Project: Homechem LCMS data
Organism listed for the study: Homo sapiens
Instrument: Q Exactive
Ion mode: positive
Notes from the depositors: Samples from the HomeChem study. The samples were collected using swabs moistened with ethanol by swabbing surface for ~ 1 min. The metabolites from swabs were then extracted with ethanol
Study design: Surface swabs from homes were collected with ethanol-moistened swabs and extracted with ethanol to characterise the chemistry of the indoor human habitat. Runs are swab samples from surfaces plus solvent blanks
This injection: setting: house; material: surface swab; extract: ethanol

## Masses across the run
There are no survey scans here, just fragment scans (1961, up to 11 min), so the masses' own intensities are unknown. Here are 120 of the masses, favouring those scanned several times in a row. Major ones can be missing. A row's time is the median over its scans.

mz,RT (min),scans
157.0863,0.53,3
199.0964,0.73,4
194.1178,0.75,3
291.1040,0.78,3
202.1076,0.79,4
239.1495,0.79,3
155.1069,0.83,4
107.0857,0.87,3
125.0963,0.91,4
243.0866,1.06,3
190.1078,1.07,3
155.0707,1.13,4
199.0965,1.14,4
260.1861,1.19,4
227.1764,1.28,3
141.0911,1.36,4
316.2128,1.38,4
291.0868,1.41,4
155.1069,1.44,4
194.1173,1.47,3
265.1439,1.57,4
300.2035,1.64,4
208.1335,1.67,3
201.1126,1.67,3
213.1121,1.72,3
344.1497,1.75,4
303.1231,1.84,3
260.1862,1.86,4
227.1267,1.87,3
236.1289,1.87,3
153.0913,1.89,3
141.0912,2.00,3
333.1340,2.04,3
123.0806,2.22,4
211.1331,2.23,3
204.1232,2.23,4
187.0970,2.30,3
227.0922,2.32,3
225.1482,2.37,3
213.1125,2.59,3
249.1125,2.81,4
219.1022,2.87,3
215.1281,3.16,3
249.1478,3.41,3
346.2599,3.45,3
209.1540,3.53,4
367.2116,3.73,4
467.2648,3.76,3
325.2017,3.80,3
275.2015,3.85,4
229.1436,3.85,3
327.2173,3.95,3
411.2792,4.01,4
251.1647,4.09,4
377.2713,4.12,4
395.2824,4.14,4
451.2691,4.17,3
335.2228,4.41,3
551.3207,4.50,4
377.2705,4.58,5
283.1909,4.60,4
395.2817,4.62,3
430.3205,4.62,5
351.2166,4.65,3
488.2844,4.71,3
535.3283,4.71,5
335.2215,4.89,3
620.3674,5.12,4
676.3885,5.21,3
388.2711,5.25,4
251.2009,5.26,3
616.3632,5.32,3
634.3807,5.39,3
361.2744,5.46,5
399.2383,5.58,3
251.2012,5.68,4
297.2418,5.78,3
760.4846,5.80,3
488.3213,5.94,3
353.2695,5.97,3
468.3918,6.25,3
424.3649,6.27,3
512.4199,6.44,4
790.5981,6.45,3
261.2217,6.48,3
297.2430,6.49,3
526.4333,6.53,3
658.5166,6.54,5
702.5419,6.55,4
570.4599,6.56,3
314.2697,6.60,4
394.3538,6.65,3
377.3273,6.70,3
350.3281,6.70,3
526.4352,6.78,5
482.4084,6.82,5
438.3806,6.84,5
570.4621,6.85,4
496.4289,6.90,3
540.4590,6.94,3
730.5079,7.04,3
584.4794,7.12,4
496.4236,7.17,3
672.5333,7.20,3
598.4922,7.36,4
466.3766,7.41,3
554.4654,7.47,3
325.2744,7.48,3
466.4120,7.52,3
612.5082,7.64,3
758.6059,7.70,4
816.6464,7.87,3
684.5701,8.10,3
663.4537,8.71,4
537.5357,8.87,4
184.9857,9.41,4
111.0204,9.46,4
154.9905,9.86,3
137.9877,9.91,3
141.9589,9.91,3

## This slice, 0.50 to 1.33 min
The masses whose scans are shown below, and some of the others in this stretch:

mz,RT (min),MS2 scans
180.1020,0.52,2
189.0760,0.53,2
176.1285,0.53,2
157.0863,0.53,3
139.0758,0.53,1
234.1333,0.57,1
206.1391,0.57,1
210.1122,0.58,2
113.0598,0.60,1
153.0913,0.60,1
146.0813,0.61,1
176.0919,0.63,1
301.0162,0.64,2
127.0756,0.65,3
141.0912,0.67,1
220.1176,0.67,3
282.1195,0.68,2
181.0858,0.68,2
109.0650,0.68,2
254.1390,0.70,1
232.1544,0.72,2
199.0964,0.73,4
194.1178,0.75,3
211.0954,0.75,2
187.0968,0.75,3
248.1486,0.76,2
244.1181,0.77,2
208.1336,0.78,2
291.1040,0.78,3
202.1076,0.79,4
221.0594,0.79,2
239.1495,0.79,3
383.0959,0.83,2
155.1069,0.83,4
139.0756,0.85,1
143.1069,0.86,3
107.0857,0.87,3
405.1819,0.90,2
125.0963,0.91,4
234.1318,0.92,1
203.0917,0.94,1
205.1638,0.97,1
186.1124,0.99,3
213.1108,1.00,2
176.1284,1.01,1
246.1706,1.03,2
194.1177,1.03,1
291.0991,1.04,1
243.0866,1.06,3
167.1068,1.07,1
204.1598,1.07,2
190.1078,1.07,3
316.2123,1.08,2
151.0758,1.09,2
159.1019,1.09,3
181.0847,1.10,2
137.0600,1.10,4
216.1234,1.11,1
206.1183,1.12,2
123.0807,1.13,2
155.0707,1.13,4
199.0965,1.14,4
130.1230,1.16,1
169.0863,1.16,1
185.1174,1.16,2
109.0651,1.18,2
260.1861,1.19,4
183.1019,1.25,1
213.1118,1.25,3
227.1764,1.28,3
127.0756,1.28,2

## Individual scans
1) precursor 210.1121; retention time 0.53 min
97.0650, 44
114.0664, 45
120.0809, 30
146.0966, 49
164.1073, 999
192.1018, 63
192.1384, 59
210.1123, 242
Ion formula C11H16NO3+; adduct and structure open. Likely class: Carboxylic acids and derivatives.
Fragment ions:
  m/z 97.0650 C6H9O+
  m/z 146.0966 C10H12N+
  m/z 164.1073 C10H14NO+
  m/z 192.1018 C11H14NO2+
  m/z 210.1123 precursor

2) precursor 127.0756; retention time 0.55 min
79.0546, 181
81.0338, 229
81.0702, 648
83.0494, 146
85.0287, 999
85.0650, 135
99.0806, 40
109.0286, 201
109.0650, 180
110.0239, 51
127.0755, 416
Ion formula C7H11O2+; adduct and structure open.
Fragment ions:
  m/z 79.0546 C6H7+
  m/z 81.0338 C5H5O+
  m/z 81.0702 C6H9+
  m/z 83.0494 C5H7O+
  m/z 85.0287 C4H5O2+
  m/z 85.0650 C5H9O+
  m/z 109.0650 C7H9O+
  m/z 127.0755 precursor

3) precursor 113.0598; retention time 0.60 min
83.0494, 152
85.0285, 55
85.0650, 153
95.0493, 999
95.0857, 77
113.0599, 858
Ion formula C6H9O2+; adduct and structure open.
Fragment ions:
  m/z 83.0494 C5H7O+
  m/z 85.0285 C4H5O2+
  m/z 85.0650 C5H9O+
  m/z 95.0493 C6H7O+
  m/z 113.0599 precursor

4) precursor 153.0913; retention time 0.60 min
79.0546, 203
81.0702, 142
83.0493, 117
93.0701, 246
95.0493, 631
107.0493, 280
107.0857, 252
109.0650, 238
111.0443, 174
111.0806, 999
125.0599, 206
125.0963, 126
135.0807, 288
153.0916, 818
Ion formula C9H13O2+; adduct and structure open.
Fragment ions:
  m/z 79.0546 C6H7+
  m/z 81.0702 C6H9+
  m/z 83.0493 C5H7O+
  m/z 93.0701 C7H9+
  m/z 95.0493 C6H7O+
  m/z 107.0493 C7H7O+
  m/z 107.0857 C8H11+
  m/z 109.0650 C7H9O+
  m/z 111.0443 C6H7O2+
  m/z 111.0806 C7H11O+
  m/z 125.0599 C7H9O2+
  m/z 153.0916 precursor

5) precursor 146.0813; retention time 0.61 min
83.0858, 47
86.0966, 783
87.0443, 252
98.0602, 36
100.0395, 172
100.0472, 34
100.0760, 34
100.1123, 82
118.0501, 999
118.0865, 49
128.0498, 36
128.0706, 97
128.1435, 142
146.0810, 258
Ion formula C6H12NO3+; adduct and structure open. Likely class: Carboxylic acids and derivatives.
Fragment ions:
  m/z 87.0443 C4H7O2+
  m/z 100.0395 C4H6NO2+
  m/z 118.0501 C4H8NO3+
  m/z 118.0865 C5H12NO2+
  m/z 128.0706 C6H10NO2+
  m/z 146.0810 precursor

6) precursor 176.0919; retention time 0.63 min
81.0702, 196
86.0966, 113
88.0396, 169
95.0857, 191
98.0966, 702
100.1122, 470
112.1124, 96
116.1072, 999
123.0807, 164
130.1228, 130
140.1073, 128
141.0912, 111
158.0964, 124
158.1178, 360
Likely formula C7H13NO4 ([M+H]+, ion C7H14NO4+).
Fragment ions:
  m/z 81.0702 C6H9+
  m/z 86.0966 C5H12N+
  m/z 88.0396 C3H6NO2+
  m/z 98.0966 C6H12N+

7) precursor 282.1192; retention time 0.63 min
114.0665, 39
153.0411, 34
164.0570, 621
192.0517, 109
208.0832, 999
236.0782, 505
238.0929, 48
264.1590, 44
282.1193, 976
Likely formula C11H15N5O4 ([M+H]+, ion C11H16N5O4+). Likely class: Imidazopyrimidines.
Fragment ions:
  m/z 164.0570 C6H6N5O+
  m/z 192.0517 C7H6N5O2+
  m/z 208.0832 C8H10N5O2+
  m/z 236.0782 C9H10N5O3+
  m/z 238.0929 C9H12N5O3+
  m/z 282.1193 precursor

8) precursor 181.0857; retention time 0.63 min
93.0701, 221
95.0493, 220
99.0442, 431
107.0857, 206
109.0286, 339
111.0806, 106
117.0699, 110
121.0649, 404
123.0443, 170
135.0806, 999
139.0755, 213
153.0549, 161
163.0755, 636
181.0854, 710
Ion formula C10H13O3+; adduct and structure open.
Fragment ions:
  m/z 93.0701 C7H9+
  m/z 95.0493 C6H7O+
  m/z 99.0442 C5H7O2+
  m/z 107.0857 C8H11+
  m/z 109.0286 C6H5O2+
  m/z 111.0806 C7H11O+
  m/z 117.0699 C9H9+
  m/z 121.0649 C8H9O+
  m/z 123.0443 C7H7O2+
  m/z 139.0755 C8H11O2+
  m/z 153.0549 C8H9O3+
  m/z 163.0755 C10H11O2+
  m/z 181.0854 precursor

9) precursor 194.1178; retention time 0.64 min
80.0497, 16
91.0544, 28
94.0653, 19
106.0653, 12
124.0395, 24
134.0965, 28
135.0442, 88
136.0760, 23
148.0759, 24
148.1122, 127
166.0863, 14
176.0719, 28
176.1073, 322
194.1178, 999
Ion formula C11H16NO2+; adduct and structure open.
Fragment ions:
  m/z 80.0497 C5H6N+
  m/z 91.0544 C7H7+
  m/z 94.0653 C6H8N+
  m/z 124.0395 C6H6NO2+
  m/z 134.0965 C9H12N+
  m/z 135.0442 C8H7O2+
  m/z 136.0760 C8H10NO+
  m/z 148.0759 C9H10NO+
  m/z 148.1122 C10H14N+
  m/z 166.0863 C9H12NO2+
  m/z 176.1073 C11H14NO+
  m/z 194.1178 precursor

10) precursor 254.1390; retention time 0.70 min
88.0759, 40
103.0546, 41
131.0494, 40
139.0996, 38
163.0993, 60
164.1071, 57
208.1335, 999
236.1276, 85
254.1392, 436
Likely formula C13H19NO4 ([M+H]+, ion C13H20NO4+). Likely class: Carboxylic acids and derivatives.
Fragment ions:
  m/z 103.0546 C8H7+
  m/z 164.1071 C10H14NO+
  m/z 208.1335 C12H18NO2+
  m/z 236.1276 C13H18NO3+
  m/z 254.1392 precursor
Structure candidates for C13H19NO4 [M+H]+, most likely first:
  2-[bis(2-hydroxyethyl)amino]-3-phenylpropanoic acid, O=C(O)C(Cc1ccccc1)N(CCO)CCO (39%)
  not listed (61%)

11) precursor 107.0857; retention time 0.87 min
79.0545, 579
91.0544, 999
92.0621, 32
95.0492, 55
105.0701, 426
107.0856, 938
Ion formula C8H11+; adduct and structure open.
Fragment ions:
  m/z 79.0545 C6H7+
  m/z 91.0544 C7H7+
  m/z 107.0856 precursor
Structure candidates for C8H12O [M+H-H2O]+, most likely first:
  2,5-dimethylcyclohexa-2,4-dien-1-ol, CC1=CC=C(C)C(O)C1 (7%)
  1,5-dimethylcyclohexa-2,4-dien-1-ol, CC1=CC=CC(C)(O)C1 (6%)
  1,4-dimethylcyclohexa-2,4-dien-1-ol, CC1=CCC(C)(O)C=C1 (5%)
  not listed (82%)

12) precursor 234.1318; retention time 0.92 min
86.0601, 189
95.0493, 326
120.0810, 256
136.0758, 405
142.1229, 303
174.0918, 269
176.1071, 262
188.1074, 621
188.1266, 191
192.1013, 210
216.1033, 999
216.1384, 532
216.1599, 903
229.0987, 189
Neutral losses: CH2O2 to 188.1266. Small ions: 120.0810 C8H10N+, 86.0601 C4H8NO+. Often a marker: 120.0810 (phenylalanine immonium); isomers are possible. No confident formula. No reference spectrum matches.

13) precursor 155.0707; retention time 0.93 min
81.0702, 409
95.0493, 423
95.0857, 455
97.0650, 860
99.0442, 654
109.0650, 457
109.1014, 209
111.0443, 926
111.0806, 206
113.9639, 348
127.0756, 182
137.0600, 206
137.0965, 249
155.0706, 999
Ion formula C8H11O3+; adduct and structure open.
Fragment ions:
  m/z 81.0702 C6H9+
  m/z 95.0493 C6H7O+
  m/z 97.0650 C6H9O+
  m/z 99.0442 C5H7O2+
  m/z 109.0650 C7H9O+
  m/z 111.0443 C6H7O2+
  m/z 111.0806 C7H11O+
  m/z 127.0756 C7H11O2+
  m/z 137.0600 C8H9O2+
  m/z 155.0706 precursor

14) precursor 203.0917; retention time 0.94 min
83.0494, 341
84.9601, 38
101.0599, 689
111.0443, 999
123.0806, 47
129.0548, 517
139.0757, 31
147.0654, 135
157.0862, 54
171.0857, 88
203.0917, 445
Likely formula C9H14O5 ([M+H]+, ion C9H15O5+).
Fragment ions:
  m/z 83.0494 C5H7O+
  m/z 101.0599 C5H9O2+
  m/z 111.0443 C6H7O2+
  m/z 129.0548 C6H9O3+
  m/z 147.0654 C6H11O4+
  m/z 157.0862 C8H13O3+
  m/z 203.0917 precursor
Structure candidates, most likely first:
  6-(2,3-dihydroxypropoxy)-6-oxohexanoic acid, O=C(O)CCCCC(=O)OCC(O)CO as [M+H-H2O]+ (9%)
  6-(oxiran-2-ylmethoxy)-6-oxohexanoic acid, O=C(O)CCCCC(=O)OCC1CO1 as [M+H]+ (3%)
  O=C1CCCCC(=O)OCC(O)CO1 as [M+H]+ (in silico) (3%)
  not listed (85%)

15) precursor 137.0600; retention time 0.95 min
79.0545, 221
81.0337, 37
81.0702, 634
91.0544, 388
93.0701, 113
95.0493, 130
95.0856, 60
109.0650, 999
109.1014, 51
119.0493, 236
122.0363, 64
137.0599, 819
Ion formula C8H9O2+; adduct and structure open.
Fragment ions:
  m/z 79.0545 C6H7+
  m/z 81.0702 C6H9+
  m/z 91.0544 C7H7+
  m/z 93.0701 C7H9+
  m/z 95.0493 C6H7O+
  m/z 109.0650 C7H9O+
  m/z 119.0493 C8H7O+
  m/z 137.0599 precursor

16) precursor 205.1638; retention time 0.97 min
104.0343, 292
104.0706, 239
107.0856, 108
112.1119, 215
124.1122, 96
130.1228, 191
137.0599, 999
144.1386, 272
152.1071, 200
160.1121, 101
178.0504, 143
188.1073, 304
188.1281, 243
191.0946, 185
No confident formula. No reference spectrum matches.

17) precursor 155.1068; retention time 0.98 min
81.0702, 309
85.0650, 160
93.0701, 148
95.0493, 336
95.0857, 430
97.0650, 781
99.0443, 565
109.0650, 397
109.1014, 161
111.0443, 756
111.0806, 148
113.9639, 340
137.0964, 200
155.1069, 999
Ion formula C9H15O2+; adduct and structure open.
Fragment ions:
  m/z 81.0702 C6H9+
  m/z 85.0650 C5H9O+
  m/z 93.0701 C7H9+
  m/z 95.0493 C6H7O+
  m/z 95.0857 C7H11+
  m/z 97.0650 C6H9O+
  m/z 99.0443 C5H7O2+
  m/z 109.0650 C7H9O+
  m/z 109.1014 C8H13+
  m/z 111.0443 C6H7O2+
  m/z 111.0806 C7H11O+
  m/z 137.0964 C9H13O+
  m/z 155.1069 precursor

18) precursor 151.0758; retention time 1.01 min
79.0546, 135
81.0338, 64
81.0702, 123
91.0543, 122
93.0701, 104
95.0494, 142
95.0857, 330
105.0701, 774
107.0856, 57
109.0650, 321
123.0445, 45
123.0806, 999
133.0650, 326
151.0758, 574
Ion formula C9H11O2+; adduct and structure open.
Fragment ions:
  m/z 79.0546 C6H7+
  m/z 81.0338 C5H5O+
  m/z 81.0702 C6H9+
  m/z 91.0543 C7H7+
  m/z 93.0701 C7H9+
  m/z 95.0494 C6H7O+
  m/z 95.0857 C7H11+
  m/z 105.0701 C8H9+
  m/z 107.0856 C8H11+
  m/z 109.0650 C7H9O+
  m/z 123.0445 C7H7O2+
  m/z 133.0650 C9H9O+
  m/z 151.0758 precursor

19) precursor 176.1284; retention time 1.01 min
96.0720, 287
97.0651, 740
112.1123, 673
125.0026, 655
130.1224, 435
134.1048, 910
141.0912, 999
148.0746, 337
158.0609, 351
Ion formula C8H18NO3+; adduct and structure open.
Fragment ions:
  m/z 97.0651 C6H9O+
  m/z 112.1123 C7H14N+
  m/z 130.1224 C7H16NO+
  m/z 141.0912 C8H13O2+

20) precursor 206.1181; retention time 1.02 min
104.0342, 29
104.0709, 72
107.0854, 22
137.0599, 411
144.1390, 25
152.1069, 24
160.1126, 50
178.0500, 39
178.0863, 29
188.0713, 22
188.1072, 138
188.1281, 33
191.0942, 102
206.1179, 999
Ion formula C12H16NO2+; adduct and structure open.
Fragment ions:
  m/z 104.0709 C4H10NO2+
  m/z 107.0854 C8H11+
  m/z 137.0599 C8H9O2+
  m/z 152.1069 C9H14NO+
  m/z 160.1126 C11H14N+
  m/z 178.0863 C10H12NO2+
  m/z 188.1072 C12H14NO+
  m/z 191.0942 C11H13NO2+•
  m/z 206.1179 precursor

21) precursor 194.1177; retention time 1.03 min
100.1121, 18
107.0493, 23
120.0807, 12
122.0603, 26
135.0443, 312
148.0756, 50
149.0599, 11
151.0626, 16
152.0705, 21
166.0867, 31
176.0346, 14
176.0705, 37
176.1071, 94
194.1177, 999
Likely formula C11H15NO2 ([M+H]+, ion C11H16NO2+).
Fragment ions:
  m/z 107.0493 C7H7O+
  m/z 122.0603 C7H8NO+
  m/z 135.0443 C8H7O2+
  m/z 148.0756 C9H10NO+
  m/z 152.0705 C8H10NO2+
  m/z 166.0867 C9H12NO2+
  m/z 176.1071 C11H14NO+
  m/z 194.1177 precursor
Structure candidates for C11H15NO2 [M+H]+, most likely first:
  2-phenyl-2-(propylamino)acetic acid, CCCNC(C(=O)O)c1ccccc1 (13%)
  2-phenyl-2-(trimethylazaniumyl)acetate, C[N+](C)(C)C(C(=O)[O-])c1ccccc1 (7%)
  not listed (80%)

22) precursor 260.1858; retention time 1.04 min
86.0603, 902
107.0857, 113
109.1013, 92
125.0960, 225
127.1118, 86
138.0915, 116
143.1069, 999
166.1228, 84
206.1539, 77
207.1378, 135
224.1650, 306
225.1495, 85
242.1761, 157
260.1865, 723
Ion formula C13H26NO4+; adduct and structure open.
Fragment ions:
  m/z 86.0603 C4H8NO+
  m/z 107.0857 C8H11+
  m/z 109.1013 C8H13+
  m/z 127.1118 C8H15O+
  m/z 138.0915 C8H12NO+
  m/z 143.1069 C8H15O2+
  m/z 166.1228 C10H16NO+
  m/z 206.1539 C13H20NO+
  m/z 207.1378 C13H19O2+
  m/z 224.1650 C13H22NO2+
  m/z 225.1495 C13H21O3+
  m/z 242.1761 C13H24NO3+
  m/z 260.1865 precursor

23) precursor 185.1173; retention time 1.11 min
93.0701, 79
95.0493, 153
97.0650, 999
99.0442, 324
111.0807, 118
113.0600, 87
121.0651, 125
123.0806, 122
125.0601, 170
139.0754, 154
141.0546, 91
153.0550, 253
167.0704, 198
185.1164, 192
Likely formula C10H16O3 ([M+H]+, ion C10H17O3+).
Fragment ions:
  m/z 93.0701 C7H9+
  m/z 95.0493 C6H7O+
  m/z 97.0650 C6H9O+
  m/z 99.0442 C5H7O2+
  m/z 111.0807 C7H11O+
  m/z 113.0600 C6H9O2+
  m/z 121.0651 C8H9O+
  m/z 125.0601 C7H9O2+
  m/z 139.0754 C8H11O2+
  m/z 141.0546 C7H9O3+
  m/z 185.1164 precursor

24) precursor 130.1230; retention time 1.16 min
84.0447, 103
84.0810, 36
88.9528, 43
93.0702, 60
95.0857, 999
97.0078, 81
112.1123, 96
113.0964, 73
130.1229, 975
Ion formula C7H16NO+; adduct and structure open.
Fragment ions:
  m/z 95.0857 C7H11+
  m/z 112.1123 C7H14N+
  m/z 113.0964 C7H13O+
  m/z 130.1229 precursor

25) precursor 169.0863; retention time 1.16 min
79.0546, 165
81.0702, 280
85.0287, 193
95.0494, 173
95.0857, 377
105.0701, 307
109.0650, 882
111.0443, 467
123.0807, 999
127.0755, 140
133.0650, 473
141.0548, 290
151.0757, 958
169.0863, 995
Ion formula C9H13O3+; adduct and structure open.
Fragment ions:
  m/z 79.0546 C6H7+
  m/z 81.0702 C6H9+
  m/z 85.0287 C4H5O2+
  m/z 95.0494 C6H7O+
  m/z 95.0857 C7H11+
  m/z 105.0701 C8H9+
  m/z 109.0650 C7H9O+
  m/z 111.0443 C6H7O2+
  m/z 127.0755 C7H11O2+
  m/z 133.0650 C9H9O+
  m/z 141.0548 C7H9O3+
  m/z 151.0757 C9H11O2+
  m/z 169.0863 precursor

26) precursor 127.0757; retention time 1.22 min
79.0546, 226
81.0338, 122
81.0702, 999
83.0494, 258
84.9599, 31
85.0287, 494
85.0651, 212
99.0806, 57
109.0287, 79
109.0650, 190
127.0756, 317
Ion formula C7H11O2+; adduct and structure open.
Fragment ions:
  m/z 79.0546 C6H7+
  m/z 81.0338 C5H5O+
  m/z 81.0702 C6H9+
  m/z 83.0494 C5H7O+
  m/z 85.0287 C4H5O2+
  m/z 85.0651 C5H9O+
  m/z 99.0806 C6H11O+
  m/z 109.0650 C7H9O+
  m/z 127.0756 precursor

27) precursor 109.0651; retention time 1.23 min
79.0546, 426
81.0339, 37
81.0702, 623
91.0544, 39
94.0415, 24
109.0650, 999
Ion formula C7H9O+; adduct and structure open.
Fragment ions:
  m/z 79.0546 C6H7+
  m/z 81.0339 C5H5O+
  m/z 81.0702 C6H9+
  m/z 91.0544 C7H7+
  m/z 109.0650 precursor

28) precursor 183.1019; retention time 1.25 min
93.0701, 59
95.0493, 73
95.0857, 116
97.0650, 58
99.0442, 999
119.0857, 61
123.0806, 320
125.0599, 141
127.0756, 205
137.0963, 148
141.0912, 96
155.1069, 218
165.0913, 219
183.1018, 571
Ion formula C10H15O3+; adduct and structure open.
Fragment ions:
  m/z 93.0701 C7H9+
  m/z 95.0493 C6H7O+
  m/z 95.0857 C7H11+
  m/z 97.0650 C6H9O+
  m/z 99.0442 C5H7O2+
  m/z 119.0857 C9H11+
  m/z 125.0599 C7H9O2+
  m/z 127.0756 C7H11O2+
  m/z 137.0963 C9H13O+
  m/z 141.0912 C8H13O2+
  m/z 155.1069 C9H15O2+
  m/z 165.0913 C10H13O2+
  m/z 183.1018 precursor

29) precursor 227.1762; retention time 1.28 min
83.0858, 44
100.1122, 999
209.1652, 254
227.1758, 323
Ion formula C12H23N2O2+; adduct and structure open.
Fragment ions:
  m/z 83.0858 C6H11+
  m/z 100.1122 C6H14N+
  m/z 209.1652 C12H21N2O+
  m/z 227.1758 precursor

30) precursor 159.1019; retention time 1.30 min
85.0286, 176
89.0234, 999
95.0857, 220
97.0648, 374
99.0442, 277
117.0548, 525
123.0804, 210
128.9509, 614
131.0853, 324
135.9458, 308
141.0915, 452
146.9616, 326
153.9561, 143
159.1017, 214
Likely formula C8H14O3 ([M+H]+, ion C8H15O3+).
Fragment ions:
  m/z 85.0286 C4H5O2+
  m/z 89.0234 C3H5O3+
  m/z 95.0857 C7H11+
  m/z 97.0648 C6H9O+
  m/z 99.0442 C5H7O2+
  m/z 117.0548 C5H9O3+
  m/z 141.0915 C8H13O2+
  m/z 159.1017 precursor

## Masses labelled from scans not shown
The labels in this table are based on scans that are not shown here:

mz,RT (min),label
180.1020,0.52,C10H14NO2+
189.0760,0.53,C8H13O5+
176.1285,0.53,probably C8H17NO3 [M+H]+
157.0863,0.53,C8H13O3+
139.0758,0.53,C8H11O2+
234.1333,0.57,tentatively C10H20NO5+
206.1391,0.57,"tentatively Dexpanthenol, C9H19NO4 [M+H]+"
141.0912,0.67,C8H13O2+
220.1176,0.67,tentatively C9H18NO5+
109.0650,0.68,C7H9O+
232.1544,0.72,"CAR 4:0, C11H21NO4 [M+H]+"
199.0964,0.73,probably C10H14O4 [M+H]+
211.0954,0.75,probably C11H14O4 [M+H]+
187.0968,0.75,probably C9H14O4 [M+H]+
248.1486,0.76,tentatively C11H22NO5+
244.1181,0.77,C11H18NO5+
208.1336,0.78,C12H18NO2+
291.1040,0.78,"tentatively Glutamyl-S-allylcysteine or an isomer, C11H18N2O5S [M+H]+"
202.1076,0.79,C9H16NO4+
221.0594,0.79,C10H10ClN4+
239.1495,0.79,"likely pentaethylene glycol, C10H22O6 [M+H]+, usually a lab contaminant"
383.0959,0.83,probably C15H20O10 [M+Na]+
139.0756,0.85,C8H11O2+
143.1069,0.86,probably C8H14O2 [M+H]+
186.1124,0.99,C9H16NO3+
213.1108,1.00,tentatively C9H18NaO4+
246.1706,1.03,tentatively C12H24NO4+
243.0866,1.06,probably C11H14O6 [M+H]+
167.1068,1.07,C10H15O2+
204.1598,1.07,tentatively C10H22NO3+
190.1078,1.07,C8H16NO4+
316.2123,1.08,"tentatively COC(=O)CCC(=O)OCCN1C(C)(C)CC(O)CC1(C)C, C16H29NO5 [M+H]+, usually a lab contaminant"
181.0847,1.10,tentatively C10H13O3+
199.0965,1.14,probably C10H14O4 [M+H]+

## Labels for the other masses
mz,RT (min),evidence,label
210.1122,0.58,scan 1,C11H16NO3+
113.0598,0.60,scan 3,C6H9O2+
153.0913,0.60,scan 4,C9H13O2+
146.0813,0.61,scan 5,C6H12NO3+
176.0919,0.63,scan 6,probably C7H13NO4 [M+H]+
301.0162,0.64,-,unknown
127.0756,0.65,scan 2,C7H11O2+
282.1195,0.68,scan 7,probably C11H15N5O4 [M+H]+
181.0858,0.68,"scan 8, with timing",probably [M+H-H2O]+ of the molecule that gives 199.0964 (C10H14O4)
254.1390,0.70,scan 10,probably C13H19NO4 [M+H]+
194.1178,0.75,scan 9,C11H16NO2+
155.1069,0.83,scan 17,C9H15O2+
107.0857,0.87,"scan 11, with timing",probably [M+H-2H2O]+ of the molecule that gives 143.1069 (C8H14O2)
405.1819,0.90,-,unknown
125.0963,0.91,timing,probably [M+H-H2O]+ of the molecule that gives 143.1069 (C8H14O2)
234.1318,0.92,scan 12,unknown
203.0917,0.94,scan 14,probably C9H14O5 [M+H]+
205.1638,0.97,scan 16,unknown
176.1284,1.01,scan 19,C8H18NO3+
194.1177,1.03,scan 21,probably C11H15NO2 [M+H]+
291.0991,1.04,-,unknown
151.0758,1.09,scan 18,C9H11O2+
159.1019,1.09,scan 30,probably C8H14O3 [M+H]+
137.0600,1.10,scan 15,C8H9O2+
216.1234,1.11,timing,probably [M+NH4]+ of the molecule that gives 199.0965 (C10H14O4)
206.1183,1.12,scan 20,C12H16NO2+
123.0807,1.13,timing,probably [M+H-2H2O]+ of the molecule that gives 159.1019 (C8H14O3)
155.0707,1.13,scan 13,C8H11O3+
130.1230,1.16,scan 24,C7H16NO+
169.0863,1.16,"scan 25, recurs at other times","C9H13O3+ (perhaps background, or a peak's tail)"
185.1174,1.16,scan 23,probably C10H16O3 [M+H]+
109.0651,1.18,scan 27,C7H9O+
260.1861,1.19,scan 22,C13H26NO4+
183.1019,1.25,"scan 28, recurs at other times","C10H15O3+ (perhaps background, or a peak's tail)"
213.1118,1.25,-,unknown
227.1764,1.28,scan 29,C12H23N2O2+
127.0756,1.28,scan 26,C7H11O2+

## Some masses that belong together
- At 0.73 min, 2 masses probably come from one molecule, C10H14O4: 199.0964 [M+H]+ and 181.0858 [M+H-H2O]+.
- At 0.86 min, 3 masses probably come from one molecule, C8H14O2: 143.1069 [M+H]+, 125.0963 [M+H-H2O]+ and 107.0857 [M+H-2H2O]+.
- At 1.09 min, 2 masses probably come from one molecule, C8H14O3: 159.1019 [M+H]+ and 123.0807 [M+H-2H2O]+.
- At 1.14 min, 2 masses probably come from one molecule, C10H14O4: 199.0965 [M+H]+ and 216.1234 [M+NH4]+.